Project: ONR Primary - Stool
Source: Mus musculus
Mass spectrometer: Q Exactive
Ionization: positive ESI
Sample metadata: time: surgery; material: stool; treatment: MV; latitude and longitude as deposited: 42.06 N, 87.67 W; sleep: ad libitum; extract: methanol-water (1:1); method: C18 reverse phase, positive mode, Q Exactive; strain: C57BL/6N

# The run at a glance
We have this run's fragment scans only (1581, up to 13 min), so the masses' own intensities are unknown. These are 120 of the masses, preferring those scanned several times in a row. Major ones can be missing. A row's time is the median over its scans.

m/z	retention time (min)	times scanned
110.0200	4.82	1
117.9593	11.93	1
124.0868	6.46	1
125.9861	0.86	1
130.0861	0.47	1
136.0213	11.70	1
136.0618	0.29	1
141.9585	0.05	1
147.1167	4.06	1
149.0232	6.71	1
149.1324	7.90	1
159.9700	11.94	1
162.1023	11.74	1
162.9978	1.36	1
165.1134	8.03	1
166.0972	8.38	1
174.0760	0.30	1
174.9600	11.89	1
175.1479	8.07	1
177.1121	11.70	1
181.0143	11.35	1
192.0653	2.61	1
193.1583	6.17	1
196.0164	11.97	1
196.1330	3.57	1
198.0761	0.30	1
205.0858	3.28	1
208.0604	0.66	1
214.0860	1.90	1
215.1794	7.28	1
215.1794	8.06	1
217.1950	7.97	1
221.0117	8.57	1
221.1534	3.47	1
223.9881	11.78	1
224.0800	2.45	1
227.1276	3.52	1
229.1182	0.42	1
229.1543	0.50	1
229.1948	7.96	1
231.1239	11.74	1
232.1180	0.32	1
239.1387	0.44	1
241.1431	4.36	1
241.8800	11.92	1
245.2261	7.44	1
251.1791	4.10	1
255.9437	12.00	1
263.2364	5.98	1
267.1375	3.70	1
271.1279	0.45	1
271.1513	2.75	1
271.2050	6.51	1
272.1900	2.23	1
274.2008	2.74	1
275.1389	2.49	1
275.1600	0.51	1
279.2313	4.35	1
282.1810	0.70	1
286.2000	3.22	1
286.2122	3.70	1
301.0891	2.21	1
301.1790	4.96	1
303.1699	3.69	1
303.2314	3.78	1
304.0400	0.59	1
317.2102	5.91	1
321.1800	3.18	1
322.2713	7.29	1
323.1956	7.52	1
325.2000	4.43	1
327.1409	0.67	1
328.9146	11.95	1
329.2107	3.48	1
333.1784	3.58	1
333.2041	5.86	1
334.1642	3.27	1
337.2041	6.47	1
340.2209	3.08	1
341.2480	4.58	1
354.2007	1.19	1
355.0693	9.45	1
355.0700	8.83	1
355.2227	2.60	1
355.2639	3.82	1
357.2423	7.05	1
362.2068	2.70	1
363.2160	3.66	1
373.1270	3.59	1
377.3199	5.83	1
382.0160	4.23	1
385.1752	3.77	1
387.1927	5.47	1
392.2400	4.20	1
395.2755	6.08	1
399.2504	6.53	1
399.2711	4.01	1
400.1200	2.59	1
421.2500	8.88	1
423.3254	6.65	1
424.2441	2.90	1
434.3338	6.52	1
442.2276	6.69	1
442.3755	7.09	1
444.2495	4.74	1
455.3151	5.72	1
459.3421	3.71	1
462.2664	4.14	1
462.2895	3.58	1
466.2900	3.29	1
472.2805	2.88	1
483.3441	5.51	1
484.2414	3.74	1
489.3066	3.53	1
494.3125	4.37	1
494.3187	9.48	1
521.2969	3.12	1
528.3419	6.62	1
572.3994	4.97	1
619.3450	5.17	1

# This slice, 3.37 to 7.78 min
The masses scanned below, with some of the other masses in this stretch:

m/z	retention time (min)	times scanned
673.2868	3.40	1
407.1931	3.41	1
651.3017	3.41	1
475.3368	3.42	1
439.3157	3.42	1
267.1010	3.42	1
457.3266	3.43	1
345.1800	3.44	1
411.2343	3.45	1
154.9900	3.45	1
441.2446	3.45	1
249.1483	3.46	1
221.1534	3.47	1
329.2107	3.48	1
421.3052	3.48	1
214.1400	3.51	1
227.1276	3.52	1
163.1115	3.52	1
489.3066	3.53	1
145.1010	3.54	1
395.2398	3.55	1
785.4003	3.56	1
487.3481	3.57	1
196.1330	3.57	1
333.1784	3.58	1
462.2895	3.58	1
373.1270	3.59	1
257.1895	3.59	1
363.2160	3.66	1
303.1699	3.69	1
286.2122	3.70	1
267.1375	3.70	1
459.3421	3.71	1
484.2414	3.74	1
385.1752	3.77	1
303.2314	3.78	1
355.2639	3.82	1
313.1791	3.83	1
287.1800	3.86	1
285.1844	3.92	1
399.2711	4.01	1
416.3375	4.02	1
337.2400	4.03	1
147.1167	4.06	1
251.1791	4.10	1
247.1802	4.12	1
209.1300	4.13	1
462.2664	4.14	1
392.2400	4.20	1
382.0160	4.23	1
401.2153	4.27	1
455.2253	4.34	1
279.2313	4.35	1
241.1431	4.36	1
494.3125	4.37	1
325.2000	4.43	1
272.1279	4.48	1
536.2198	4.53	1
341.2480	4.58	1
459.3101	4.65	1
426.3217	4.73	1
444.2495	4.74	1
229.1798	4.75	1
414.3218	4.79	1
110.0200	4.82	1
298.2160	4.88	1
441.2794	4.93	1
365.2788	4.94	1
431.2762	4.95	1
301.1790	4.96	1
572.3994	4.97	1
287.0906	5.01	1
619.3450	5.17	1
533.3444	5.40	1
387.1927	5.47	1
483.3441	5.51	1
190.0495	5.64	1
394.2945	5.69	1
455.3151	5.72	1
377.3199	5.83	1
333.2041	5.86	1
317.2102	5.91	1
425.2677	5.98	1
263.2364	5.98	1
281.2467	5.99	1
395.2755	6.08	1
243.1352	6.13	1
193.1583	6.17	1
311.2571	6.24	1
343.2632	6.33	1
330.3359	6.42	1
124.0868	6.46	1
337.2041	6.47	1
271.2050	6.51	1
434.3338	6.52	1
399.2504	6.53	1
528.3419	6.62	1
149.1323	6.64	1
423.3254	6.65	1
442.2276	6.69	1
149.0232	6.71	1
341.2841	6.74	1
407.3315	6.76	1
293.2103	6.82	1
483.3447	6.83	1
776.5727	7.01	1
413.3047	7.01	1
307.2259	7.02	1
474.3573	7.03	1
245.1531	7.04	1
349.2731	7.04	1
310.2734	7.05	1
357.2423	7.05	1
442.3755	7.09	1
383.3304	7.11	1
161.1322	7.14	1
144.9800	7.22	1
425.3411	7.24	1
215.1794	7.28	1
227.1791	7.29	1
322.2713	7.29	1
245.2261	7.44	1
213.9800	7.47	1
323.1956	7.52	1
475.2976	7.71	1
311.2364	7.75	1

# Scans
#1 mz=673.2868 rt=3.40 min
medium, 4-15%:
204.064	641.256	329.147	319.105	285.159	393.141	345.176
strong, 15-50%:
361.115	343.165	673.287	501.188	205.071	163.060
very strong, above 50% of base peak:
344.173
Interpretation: Tentative composition C34H42N4NaO9+. A better scan would help confirm this.

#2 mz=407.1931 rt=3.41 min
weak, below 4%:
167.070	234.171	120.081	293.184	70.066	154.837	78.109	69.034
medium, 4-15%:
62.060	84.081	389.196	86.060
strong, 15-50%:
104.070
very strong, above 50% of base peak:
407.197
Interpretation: Small ions: 120.081 C8H10N+, 104.070 C4H10NO2+, 86.060 C4H8NO+, 84.081 C5H10N+, 62.060 C2H8NO+. Commonly read as 84.081 (lysine or pipecolate immonium), though other structures fit.

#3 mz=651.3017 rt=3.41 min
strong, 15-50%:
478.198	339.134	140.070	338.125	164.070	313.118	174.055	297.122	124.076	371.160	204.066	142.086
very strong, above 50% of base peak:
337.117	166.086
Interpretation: Peaks explained: 339.134 C19H19N2O4+, 337.117 C19H17N2O4+, 313.118 C17H17N2O4+, 166.086 C9H12NO2+, 164.070 C9H10NO2+, 140.070 C7H10NO2+. Ion C34H43N4O9+, likely [M+H]+ of C34H42N4O9; structure open.

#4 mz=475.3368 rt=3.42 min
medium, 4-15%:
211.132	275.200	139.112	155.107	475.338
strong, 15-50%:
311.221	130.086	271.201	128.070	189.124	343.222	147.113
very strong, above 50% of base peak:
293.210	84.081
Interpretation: Assigned product ions: 311.221 C18H31O4+, 130.086 C6H12NO2+, 84.081 C5H10N+. Tentative composition C24H47N2O7+.

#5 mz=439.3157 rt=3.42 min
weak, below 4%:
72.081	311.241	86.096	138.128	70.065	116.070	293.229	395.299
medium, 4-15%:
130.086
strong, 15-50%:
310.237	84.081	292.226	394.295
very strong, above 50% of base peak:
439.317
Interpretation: Tentative composition C24H43N2O5+. A better scan would help confirm this.

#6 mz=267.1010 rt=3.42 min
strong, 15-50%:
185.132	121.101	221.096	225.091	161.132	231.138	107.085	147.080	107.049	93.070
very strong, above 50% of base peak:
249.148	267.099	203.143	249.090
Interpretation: Losses from the precursor: H2O to 249.090, C2H2O to 225.091, CH2O2 to 221.096. Small ions: 121.101 C9H13+, 107.049 C7H7O+, 93.070 C7H9+.

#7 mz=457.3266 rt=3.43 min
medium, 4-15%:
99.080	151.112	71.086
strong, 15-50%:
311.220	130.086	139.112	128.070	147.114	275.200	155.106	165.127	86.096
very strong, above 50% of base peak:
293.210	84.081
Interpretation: Tentative composition C24H45N2O6+. This ion alone may not settle the call.

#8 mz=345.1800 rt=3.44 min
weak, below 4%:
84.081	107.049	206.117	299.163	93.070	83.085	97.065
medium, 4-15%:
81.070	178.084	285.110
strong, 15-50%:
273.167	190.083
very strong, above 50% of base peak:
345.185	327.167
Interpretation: Small ions: 107.049 C7H7O+, 84.081 C5H10N+, 81.070 C6H9+.

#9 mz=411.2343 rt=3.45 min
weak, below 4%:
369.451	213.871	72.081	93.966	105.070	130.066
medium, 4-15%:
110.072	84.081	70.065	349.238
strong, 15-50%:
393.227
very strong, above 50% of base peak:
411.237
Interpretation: Small ions: 105.070 C8H9+, 84.081 C5H10N+, 72.081 C4H10N+, 70.065 C4H8N+. Commonly read as 84.081 (lysine or pipecolate immonium), 70.065 (proline immonium), though other structures fit.

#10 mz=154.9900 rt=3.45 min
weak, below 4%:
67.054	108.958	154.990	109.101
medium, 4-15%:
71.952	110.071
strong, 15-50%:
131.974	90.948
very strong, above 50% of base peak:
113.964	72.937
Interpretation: Reads as inorganic or metal-containing ion.

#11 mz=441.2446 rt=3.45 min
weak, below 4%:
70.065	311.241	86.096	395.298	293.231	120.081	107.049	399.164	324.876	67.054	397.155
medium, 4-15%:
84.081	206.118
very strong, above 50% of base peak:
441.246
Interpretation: Small ions: 120.081 C8H10N+, 107.049 C7H7O+, 86.096 C5H12N+, 84.081 C5H10N+, 70.065 C4H8N+. Commonly read as 120.081 (phenylalanine immonium), 86.096 (leucine or isoleucine immonium), 84.081 (lysine or pipecolate immonium), though other structures fit.

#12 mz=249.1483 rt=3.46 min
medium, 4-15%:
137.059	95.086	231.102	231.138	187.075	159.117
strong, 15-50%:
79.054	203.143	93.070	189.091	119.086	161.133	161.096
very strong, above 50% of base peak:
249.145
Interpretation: Losses from the precursor: H2O to 231.138, CH2O2 to 203.143. Small ions: 161.133 C12H17+, 119.086 C9H11+, 95.086 C7H11+, 93.070 C7H9+, 79.054 C6H7+.

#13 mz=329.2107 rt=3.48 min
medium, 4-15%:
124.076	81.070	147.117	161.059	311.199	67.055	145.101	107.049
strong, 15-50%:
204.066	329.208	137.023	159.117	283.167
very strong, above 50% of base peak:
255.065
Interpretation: Tentative composition C21H29O3+. A better scan would help confirm this. Some main peaks are unassigned, so the spectrum may be mixed.

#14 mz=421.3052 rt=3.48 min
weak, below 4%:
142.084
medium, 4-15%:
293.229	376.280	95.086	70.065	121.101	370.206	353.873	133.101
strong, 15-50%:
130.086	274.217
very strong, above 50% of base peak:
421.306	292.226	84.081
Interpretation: Tentative composition C24H41N2O4+.

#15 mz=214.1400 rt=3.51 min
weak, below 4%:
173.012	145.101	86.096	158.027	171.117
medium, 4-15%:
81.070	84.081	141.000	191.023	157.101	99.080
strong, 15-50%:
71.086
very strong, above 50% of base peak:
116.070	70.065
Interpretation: Small ions: 71.086 C5H11+.

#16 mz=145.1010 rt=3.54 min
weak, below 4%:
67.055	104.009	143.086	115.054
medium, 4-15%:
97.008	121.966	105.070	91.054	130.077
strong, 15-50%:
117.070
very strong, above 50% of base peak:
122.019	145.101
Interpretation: Assigned product ions: 117.070 C9H9+, 105.070 C8H9+, 91.054 C7H7+. Ion formula C11H13+; adduct and structure open. Some main peaks are unassigned, so the spectrum may be mixed.

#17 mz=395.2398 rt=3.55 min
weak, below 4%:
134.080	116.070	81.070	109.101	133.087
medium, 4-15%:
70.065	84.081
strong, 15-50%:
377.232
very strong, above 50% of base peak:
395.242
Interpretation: Small ions: 116.070 C5H10NO2+, 109.101 C8H13+, 84.081 C5H10N+, 81.070 C6H9+, 70.065 C4H8N+. Commonly read as 84.081 (lysine or pipecolate immonium), 70.065 (proline immonium), though other structures fit.

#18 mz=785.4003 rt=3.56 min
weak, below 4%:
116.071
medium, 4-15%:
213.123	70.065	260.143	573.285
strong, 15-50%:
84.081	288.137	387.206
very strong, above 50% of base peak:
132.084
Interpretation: Assigned product ions: 132.084 C6H14NS+, 84.081 C5H10N+, 70.065 C4H8N+. Ion C38H57N8O8S+, likely [M+H]+ of C38H56N8O8S; structure open.
Structure candidates for C38H56N8O8S [M+H]+, most likely first: CSCCC(C(=O)NC(CCC(N)=O)C(=O)NC(C(=O)NC(Cc1c[nH]c2ccccc12)C(=O)N1CCCC1C(=O)N1CCCC1C(=O)O)C(C)C)N(C)C (in silico) (0.10); other (0.90)

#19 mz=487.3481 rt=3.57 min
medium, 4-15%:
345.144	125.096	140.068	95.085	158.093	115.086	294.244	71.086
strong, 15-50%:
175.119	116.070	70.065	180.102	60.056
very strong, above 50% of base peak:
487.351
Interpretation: Candidate ion formulas, none certain: C24H47N4O6+ 0.08. Small ions: 125.096 C8H13O+, 116.070 C5H10NO2+, 115.086 C5H11N2O+, 95.085 C7H11+, 70.065 C4H8N+. Commonly read as 70.065 (proline immonium), though other structures fit.

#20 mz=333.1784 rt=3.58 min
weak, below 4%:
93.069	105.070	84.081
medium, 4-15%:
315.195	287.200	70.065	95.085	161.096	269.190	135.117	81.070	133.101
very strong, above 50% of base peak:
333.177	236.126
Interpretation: Assigned ions: 236.126 C11H19NNaO3+, 70.065 C4H8N+. Tentative composition C16H26N2NaO4+.

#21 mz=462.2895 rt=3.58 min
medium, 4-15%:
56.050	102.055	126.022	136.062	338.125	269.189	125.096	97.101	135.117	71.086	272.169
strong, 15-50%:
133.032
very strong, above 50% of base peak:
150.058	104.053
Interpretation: Assigned ions: 150.058 C5H12NO2S+, 133.032 C5H9O2S+, 126.022 C2H8NO3S+, 104.053 C4H10NS+, 102.055 C4H8NO2+, 56.050 C3H6N+. Tentative composition C23H44NO6S+.

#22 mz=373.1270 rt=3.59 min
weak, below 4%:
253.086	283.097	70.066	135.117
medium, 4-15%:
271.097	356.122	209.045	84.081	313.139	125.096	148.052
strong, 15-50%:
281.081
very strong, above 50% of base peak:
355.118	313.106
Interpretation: Assigned product ions: 355.118 C20H19O6+, 313.106 C18H17O5+. Ion C20H21O7+, likely [M+H]+ of C20H20O7; structure open.

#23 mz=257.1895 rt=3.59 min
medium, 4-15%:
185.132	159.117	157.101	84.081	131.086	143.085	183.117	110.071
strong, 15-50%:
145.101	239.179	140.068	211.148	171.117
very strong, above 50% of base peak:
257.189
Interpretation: Losses from the precursor: H2O to 239.179, C2H6O to 211.148. Small ions: 171.117 C13H15+, 159.117 C12H15+, 157.101 C12H13+, 145.101 C11H13+, 131.086 C10H11+.

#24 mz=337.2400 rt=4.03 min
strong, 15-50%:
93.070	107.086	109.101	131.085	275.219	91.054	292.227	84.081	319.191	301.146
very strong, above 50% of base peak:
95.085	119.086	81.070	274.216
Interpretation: Small ions: 119.086 C9H11+, 107.086 C8H11+, 95.085 C7H11+, 93.070 C7H9+, 81.070 C6H9+.

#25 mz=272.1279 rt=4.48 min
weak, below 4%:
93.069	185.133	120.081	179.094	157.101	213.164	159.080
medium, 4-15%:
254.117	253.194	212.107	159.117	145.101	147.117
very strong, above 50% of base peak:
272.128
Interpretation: Peaks explained: 254.117 C16H16NO2+, 212.107 C14H14NO+, 159.117 C12H15+. Tentatively CN1CC23c4c5cccc4OC2C(=O)CCC3(O)C1C5 or a related isomer (C16H17NO3, [M+H]+).

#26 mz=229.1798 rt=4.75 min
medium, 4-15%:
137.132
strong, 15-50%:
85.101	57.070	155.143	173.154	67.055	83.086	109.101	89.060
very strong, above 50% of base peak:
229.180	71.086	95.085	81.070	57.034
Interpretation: Fragment formulas: 95.085 C7H11+, 71.086 C5H11+. Lipid MG 10:0 (C13H26O4, [M+H-H2O]+); chains and positions are not fixed.

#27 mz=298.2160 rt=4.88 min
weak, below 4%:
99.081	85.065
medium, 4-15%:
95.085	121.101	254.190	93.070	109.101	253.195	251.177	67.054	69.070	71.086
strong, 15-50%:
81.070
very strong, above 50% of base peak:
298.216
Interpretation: Fragments: 254.190 C18H24N+, 121.101 C9H13+, 95.085 C7H11+, 81.070 C6H9+. Ion formula C20H28NO+; adduct and structure open.
Structure candidates for C20H27NO [M+H]+, most likely first: CC12CCCC=C1CCC1C2=CCC2(C)C1CCC2(O)C#N (0.20); [C-]#[N+]C1=CC2(C)C(CCC3C4CCCC4(C)CCC32)CC1=O (0.10); CC12CCCC1C1CCC3CC(=O)C(C#N)=CC3(C)C1CC2 (0.06); other (0.64)

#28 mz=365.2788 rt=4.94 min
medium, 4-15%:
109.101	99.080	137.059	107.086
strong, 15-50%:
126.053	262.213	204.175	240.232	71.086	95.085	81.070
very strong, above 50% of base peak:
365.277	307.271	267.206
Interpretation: Ion formula C19H38N2NaO3+; adduct and structure open. This ion alone may not settle the call.

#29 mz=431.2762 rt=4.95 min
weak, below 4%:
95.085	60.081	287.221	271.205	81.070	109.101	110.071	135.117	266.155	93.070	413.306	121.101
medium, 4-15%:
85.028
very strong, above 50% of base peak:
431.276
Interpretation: [M+Na]+ of C24H40O5: cholic acid, CC(CCC(=O)O)C1CCC2C3C(O)CC4CC(O)CCC4(C)C3CC(O)C12C, or an isomer much like it. Class: Steroids and steroid derivatives. This ion alone may not settle the call.

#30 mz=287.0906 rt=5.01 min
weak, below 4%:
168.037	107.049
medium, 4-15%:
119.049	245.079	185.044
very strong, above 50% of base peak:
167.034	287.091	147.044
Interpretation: Fragment formulas: 185.044 C8H9O5+, 167.034 C8H7O4+, 147.044 C9H7O2+, 119.049 C8H7O+. [M+H]+ of C16H14O5; best candidate, uncertain: Sakuranetin, COc1cc(O)c2c(c1)OC(c1ccc(O)cc1)CC2=O. Class: Flavonoids.
Structure candidates for C16H14O5 [M+H]+, most likely first: Sakuranetin, COc1cc(O)c2c(c1)OC(c1ccc(O)cc1)CC2=O (0.58); other (0.42)

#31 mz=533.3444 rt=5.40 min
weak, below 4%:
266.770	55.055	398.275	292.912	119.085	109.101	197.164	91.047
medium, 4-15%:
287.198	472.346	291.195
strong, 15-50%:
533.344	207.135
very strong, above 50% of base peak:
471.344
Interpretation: Peaks explained: 471.344 C28H48NaO4+, 291.195 C18H27O3+, 287.198 C17H28NaO2+, 207.135 C11H20NaO2+. Tentative composition C29H50NaO7+.
Structure candidates for C29H50O7 [M+Na]+, most likely first: CC(C)C(C)CCC(C)C1CC(O)C2C3CC(O)C4(O)CC(O)CCC4(C)C3C(OC(=O)O)CC12C (0.21); other (0.79)

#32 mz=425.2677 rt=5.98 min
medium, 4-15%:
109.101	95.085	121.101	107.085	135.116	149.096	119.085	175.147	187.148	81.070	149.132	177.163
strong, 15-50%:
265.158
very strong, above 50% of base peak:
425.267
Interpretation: Assigned product ions: 265.158 C19H21O+, 109.101 C8H13+, 95.085 C7H11+. Ion formula C27H37O4+; adduct and structure open.

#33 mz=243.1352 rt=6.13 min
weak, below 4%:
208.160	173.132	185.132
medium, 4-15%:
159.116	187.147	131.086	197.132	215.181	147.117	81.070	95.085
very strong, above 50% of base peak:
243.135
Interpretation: Ion formula C14H20NaO2+; adduct and structure open. This ion alone may not settle the call.

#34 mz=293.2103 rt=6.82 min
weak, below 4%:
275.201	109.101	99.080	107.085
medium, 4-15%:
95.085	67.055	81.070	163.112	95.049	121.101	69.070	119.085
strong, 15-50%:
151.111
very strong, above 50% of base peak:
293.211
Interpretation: Assigned ions: 151.111 C10H15O+, 95.085 C7H11+, 81.070 C6H9+, 67.055 C5H7+. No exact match. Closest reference: FA 18:3;O ([M+H-H2O]+ 277.2162), shifted by +15.9949 (+O). Ion formula C18H29O3+. The link is tentative.

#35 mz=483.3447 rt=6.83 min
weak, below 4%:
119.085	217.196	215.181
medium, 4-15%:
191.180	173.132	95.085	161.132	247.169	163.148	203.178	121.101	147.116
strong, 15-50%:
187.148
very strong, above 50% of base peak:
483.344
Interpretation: Fragments: 191.180 C14H23+, 187.148 C14H19+, 173.132 C13H17+, 95.085 C7H11+. Ion formula C31H47O4+; adduct and structure open. Class: Prenol lipids.

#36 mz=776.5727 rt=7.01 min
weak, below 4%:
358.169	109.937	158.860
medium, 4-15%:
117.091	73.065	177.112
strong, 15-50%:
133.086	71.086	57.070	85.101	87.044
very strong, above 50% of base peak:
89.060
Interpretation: Fragments: 133.086 C6H13O3+, 89.060 C4H9O2+. Ion C38H82NO14+, likely [M+NH4]+ of C38H78O14; structure open. Class: Organooxygen compounds.
Structure candidates for C38H78O14 [M+NH4]+, most likely first: CCCCCCCCCCCCOCCOCCOCCOCCOCCOCCOCCOCCOCCOCCOCCOCCOCCO (0.47); other (0.53)

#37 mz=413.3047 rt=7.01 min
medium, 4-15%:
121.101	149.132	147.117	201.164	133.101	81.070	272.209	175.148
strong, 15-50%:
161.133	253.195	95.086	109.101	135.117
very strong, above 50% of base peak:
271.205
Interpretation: Assigned ions: 271.205 C19H27O+, 253.195 C19H25+, 161.133 C12H17+. Ion formula C27H41O3+; adduct and structure open.

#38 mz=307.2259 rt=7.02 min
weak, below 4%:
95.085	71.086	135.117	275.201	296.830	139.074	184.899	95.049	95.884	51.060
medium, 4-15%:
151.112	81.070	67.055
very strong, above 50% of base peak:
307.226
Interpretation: Assigned product ions: 151.112 C10H15O+, 81.070 C6H9+, 67.055 C5H7+. Ion formula C19H31O3+; adduct and structure open.

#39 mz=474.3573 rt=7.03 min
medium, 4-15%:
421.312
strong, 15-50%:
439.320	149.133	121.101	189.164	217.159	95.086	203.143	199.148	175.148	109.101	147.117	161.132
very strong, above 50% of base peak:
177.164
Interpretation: Fragments: 439.320 C29H43O3+, 177.164 C13H21+, 149.133 C11H17+. Ion formula C29H48NO4+; adduct and structure open.

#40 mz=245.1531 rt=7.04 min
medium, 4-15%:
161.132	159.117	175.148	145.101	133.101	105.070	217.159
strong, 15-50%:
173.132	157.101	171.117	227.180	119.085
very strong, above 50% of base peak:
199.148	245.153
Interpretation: Fragment formulas: 199.148 C15H19+, 173.132 C13H17+. Ion formula C16H21O2+; adduct and structure open.

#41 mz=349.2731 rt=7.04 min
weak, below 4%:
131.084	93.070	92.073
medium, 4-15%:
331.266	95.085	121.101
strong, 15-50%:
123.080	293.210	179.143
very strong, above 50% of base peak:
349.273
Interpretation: Fragment formulas: 293.210 C18H29O3+, 179.143 C12H19O+, 123.080 C8H11O+, 121.101 C9H13+, 95.085 C7H11+, 93.070 C7H9+. Ion formula C22H37O3+; adduct and structure open.

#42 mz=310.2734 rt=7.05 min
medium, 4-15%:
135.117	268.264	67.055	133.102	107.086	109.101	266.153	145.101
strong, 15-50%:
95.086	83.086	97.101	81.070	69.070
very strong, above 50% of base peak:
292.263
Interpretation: Assigned ions: 292.263 C19H34NO+, 95.086 C7H11+, 83.086 C6H11+. Ion formula C19H36NO2+; adduct and structure open.

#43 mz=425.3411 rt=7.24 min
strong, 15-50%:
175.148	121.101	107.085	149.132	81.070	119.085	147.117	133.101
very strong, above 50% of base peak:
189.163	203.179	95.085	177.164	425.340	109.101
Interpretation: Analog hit: 3-Hydroxy-11-ursen-28,13-olide | CC1CCC23CCC4(C)C5(C)CCC6C(C)(C)C(O)CCC6(C)C5C=CC4(OC2=O)C3C1C | [M+H-H2O]+ | delta -12.0000 | -C. Ion formula C29H45O2+. Treat the relationship as a lead only.

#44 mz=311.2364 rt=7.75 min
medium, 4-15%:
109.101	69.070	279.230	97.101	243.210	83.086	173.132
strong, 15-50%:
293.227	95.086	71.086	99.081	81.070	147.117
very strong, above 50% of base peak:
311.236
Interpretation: Fragment formulas: 293.227 C22H29+, 99.081 C6H11O+, 95.086 C7H11+, 71.086 C5H11+. Ion formula C22H31O+; adduct and structure open.

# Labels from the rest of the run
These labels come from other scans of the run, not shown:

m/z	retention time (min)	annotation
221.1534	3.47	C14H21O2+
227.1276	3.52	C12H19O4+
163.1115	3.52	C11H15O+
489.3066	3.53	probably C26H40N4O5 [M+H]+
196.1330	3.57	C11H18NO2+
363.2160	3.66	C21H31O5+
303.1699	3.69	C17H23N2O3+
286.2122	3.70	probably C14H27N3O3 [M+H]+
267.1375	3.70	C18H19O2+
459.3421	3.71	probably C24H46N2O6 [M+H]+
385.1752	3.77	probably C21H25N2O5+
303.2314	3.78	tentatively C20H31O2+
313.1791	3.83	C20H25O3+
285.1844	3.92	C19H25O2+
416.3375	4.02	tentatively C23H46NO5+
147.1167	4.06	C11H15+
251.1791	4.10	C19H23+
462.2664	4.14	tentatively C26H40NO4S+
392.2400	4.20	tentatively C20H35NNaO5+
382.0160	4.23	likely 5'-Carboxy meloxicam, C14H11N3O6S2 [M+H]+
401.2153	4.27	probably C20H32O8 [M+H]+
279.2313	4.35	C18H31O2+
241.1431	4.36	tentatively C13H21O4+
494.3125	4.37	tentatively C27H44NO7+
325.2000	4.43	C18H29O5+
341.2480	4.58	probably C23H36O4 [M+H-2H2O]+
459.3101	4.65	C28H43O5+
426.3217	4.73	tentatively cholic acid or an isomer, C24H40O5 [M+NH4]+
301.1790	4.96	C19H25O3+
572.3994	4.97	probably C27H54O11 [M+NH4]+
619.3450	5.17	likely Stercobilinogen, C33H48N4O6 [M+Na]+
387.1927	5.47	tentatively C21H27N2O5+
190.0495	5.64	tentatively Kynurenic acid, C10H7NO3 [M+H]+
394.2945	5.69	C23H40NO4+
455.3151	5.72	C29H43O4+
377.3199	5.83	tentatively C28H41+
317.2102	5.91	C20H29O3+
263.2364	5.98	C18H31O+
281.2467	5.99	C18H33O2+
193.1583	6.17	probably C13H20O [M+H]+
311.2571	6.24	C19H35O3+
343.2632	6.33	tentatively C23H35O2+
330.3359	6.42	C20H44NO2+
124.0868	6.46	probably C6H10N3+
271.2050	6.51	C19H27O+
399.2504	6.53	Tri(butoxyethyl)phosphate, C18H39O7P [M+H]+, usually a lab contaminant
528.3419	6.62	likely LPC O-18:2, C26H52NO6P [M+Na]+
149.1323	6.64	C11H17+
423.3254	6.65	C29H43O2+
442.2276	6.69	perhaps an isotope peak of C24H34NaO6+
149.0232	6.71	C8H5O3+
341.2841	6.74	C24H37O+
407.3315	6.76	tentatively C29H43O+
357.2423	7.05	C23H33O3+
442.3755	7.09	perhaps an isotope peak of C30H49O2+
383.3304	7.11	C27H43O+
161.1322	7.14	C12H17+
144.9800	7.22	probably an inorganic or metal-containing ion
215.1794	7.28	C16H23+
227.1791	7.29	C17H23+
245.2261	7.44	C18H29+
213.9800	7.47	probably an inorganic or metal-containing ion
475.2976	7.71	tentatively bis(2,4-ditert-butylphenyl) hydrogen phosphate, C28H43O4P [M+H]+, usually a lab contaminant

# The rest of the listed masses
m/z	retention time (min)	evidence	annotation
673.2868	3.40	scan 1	tentatively C34H42N4NaO9+
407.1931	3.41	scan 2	unassigned
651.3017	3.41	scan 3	probably C34H42N4O9 [M+H]+
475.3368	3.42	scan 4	tentatively C24H47N2O7+
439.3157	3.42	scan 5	tentatively C24H43N2O5+
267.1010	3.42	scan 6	unassigned
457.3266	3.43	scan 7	tentatively C24H45N2O6+
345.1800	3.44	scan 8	unassigned
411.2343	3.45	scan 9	unassigned
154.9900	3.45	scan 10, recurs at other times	probably an inorganic or metal-containing ion (perhaps background, or a peak's tail)
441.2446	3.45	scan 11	unassigned
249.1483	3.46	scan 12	unassigned
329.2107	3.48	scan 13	tentatively C21H29O3+ (the spectrum may be mixed)
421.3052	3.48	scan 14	tentatively C24H41N2O4+
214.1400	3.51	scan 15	unassigned
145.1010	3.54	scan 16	probably C11H13+ (the spectrum may be mixed)
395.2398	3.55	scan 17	unassigned
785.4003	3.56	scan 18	probably C38H56N8O8S [M+H]+
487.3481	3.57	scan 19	unassigned
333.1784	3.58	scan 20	tentatively C16H26N2NaO4+
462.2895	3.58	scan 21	tentatively C23H44NO6S+
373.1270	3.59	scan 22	probably C20H20O7 [M+H]+
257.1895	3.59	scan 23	unassigned
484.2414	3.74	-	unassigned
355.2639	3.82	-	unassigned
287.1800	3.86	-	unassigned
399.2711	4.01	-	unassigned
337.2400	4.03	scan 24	unassigned
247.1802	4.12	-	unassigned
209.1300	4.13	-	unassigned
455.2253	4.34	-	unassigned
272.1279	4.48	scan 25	tentatively CN1CC23c4c5cccc4OC2C(=O)CCC3(O)C1C5 or an isomer, C16H17NO3 [M+H]+
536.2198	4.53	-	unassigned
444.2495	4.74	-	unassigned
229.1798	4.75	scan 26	MG 10:0, C13H26O4 [M+H-H2O]+
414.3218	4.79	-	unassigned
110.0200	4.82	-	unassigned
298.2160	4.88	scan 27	C20H28NO+
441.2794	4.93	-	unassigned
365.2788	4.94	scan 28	probably C19H38N2NaO3+
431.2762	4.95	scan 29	likely cholic acid or an isomer, C24H40O5 [M+Na]+
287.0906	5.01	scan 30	tentatively Sakuranetin, C16H14O5 [M+H]+
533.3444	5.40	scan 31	tentatively C29H50NaO7+
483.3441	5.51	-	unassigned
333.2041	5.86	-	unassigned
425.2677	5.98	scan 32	C27H37O4+
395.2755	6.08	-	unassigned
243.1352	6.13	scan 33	probably C14H20NaO2+
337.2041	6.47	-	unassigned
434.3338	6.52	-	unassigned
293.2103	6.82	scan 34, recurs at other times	C18H29O3+ (perhaps background, or a peak's tail)
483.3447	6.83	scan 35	C31H47O4+
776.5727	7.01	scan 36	probably C38H78O14 [M+NH4]+
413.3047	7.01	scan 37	C27H41O3+
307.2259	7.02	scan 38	C19H31O3+
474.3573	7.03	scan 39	C29H48NO4+
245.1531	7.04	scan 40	C16H21O2+
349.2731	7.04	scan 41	C22H37O3+
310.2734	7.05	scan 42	C19H36NO2+
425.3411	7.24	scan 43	C29H45O2+
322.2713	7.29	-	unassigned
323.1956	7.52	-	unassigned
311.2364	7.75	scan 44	C22H31O+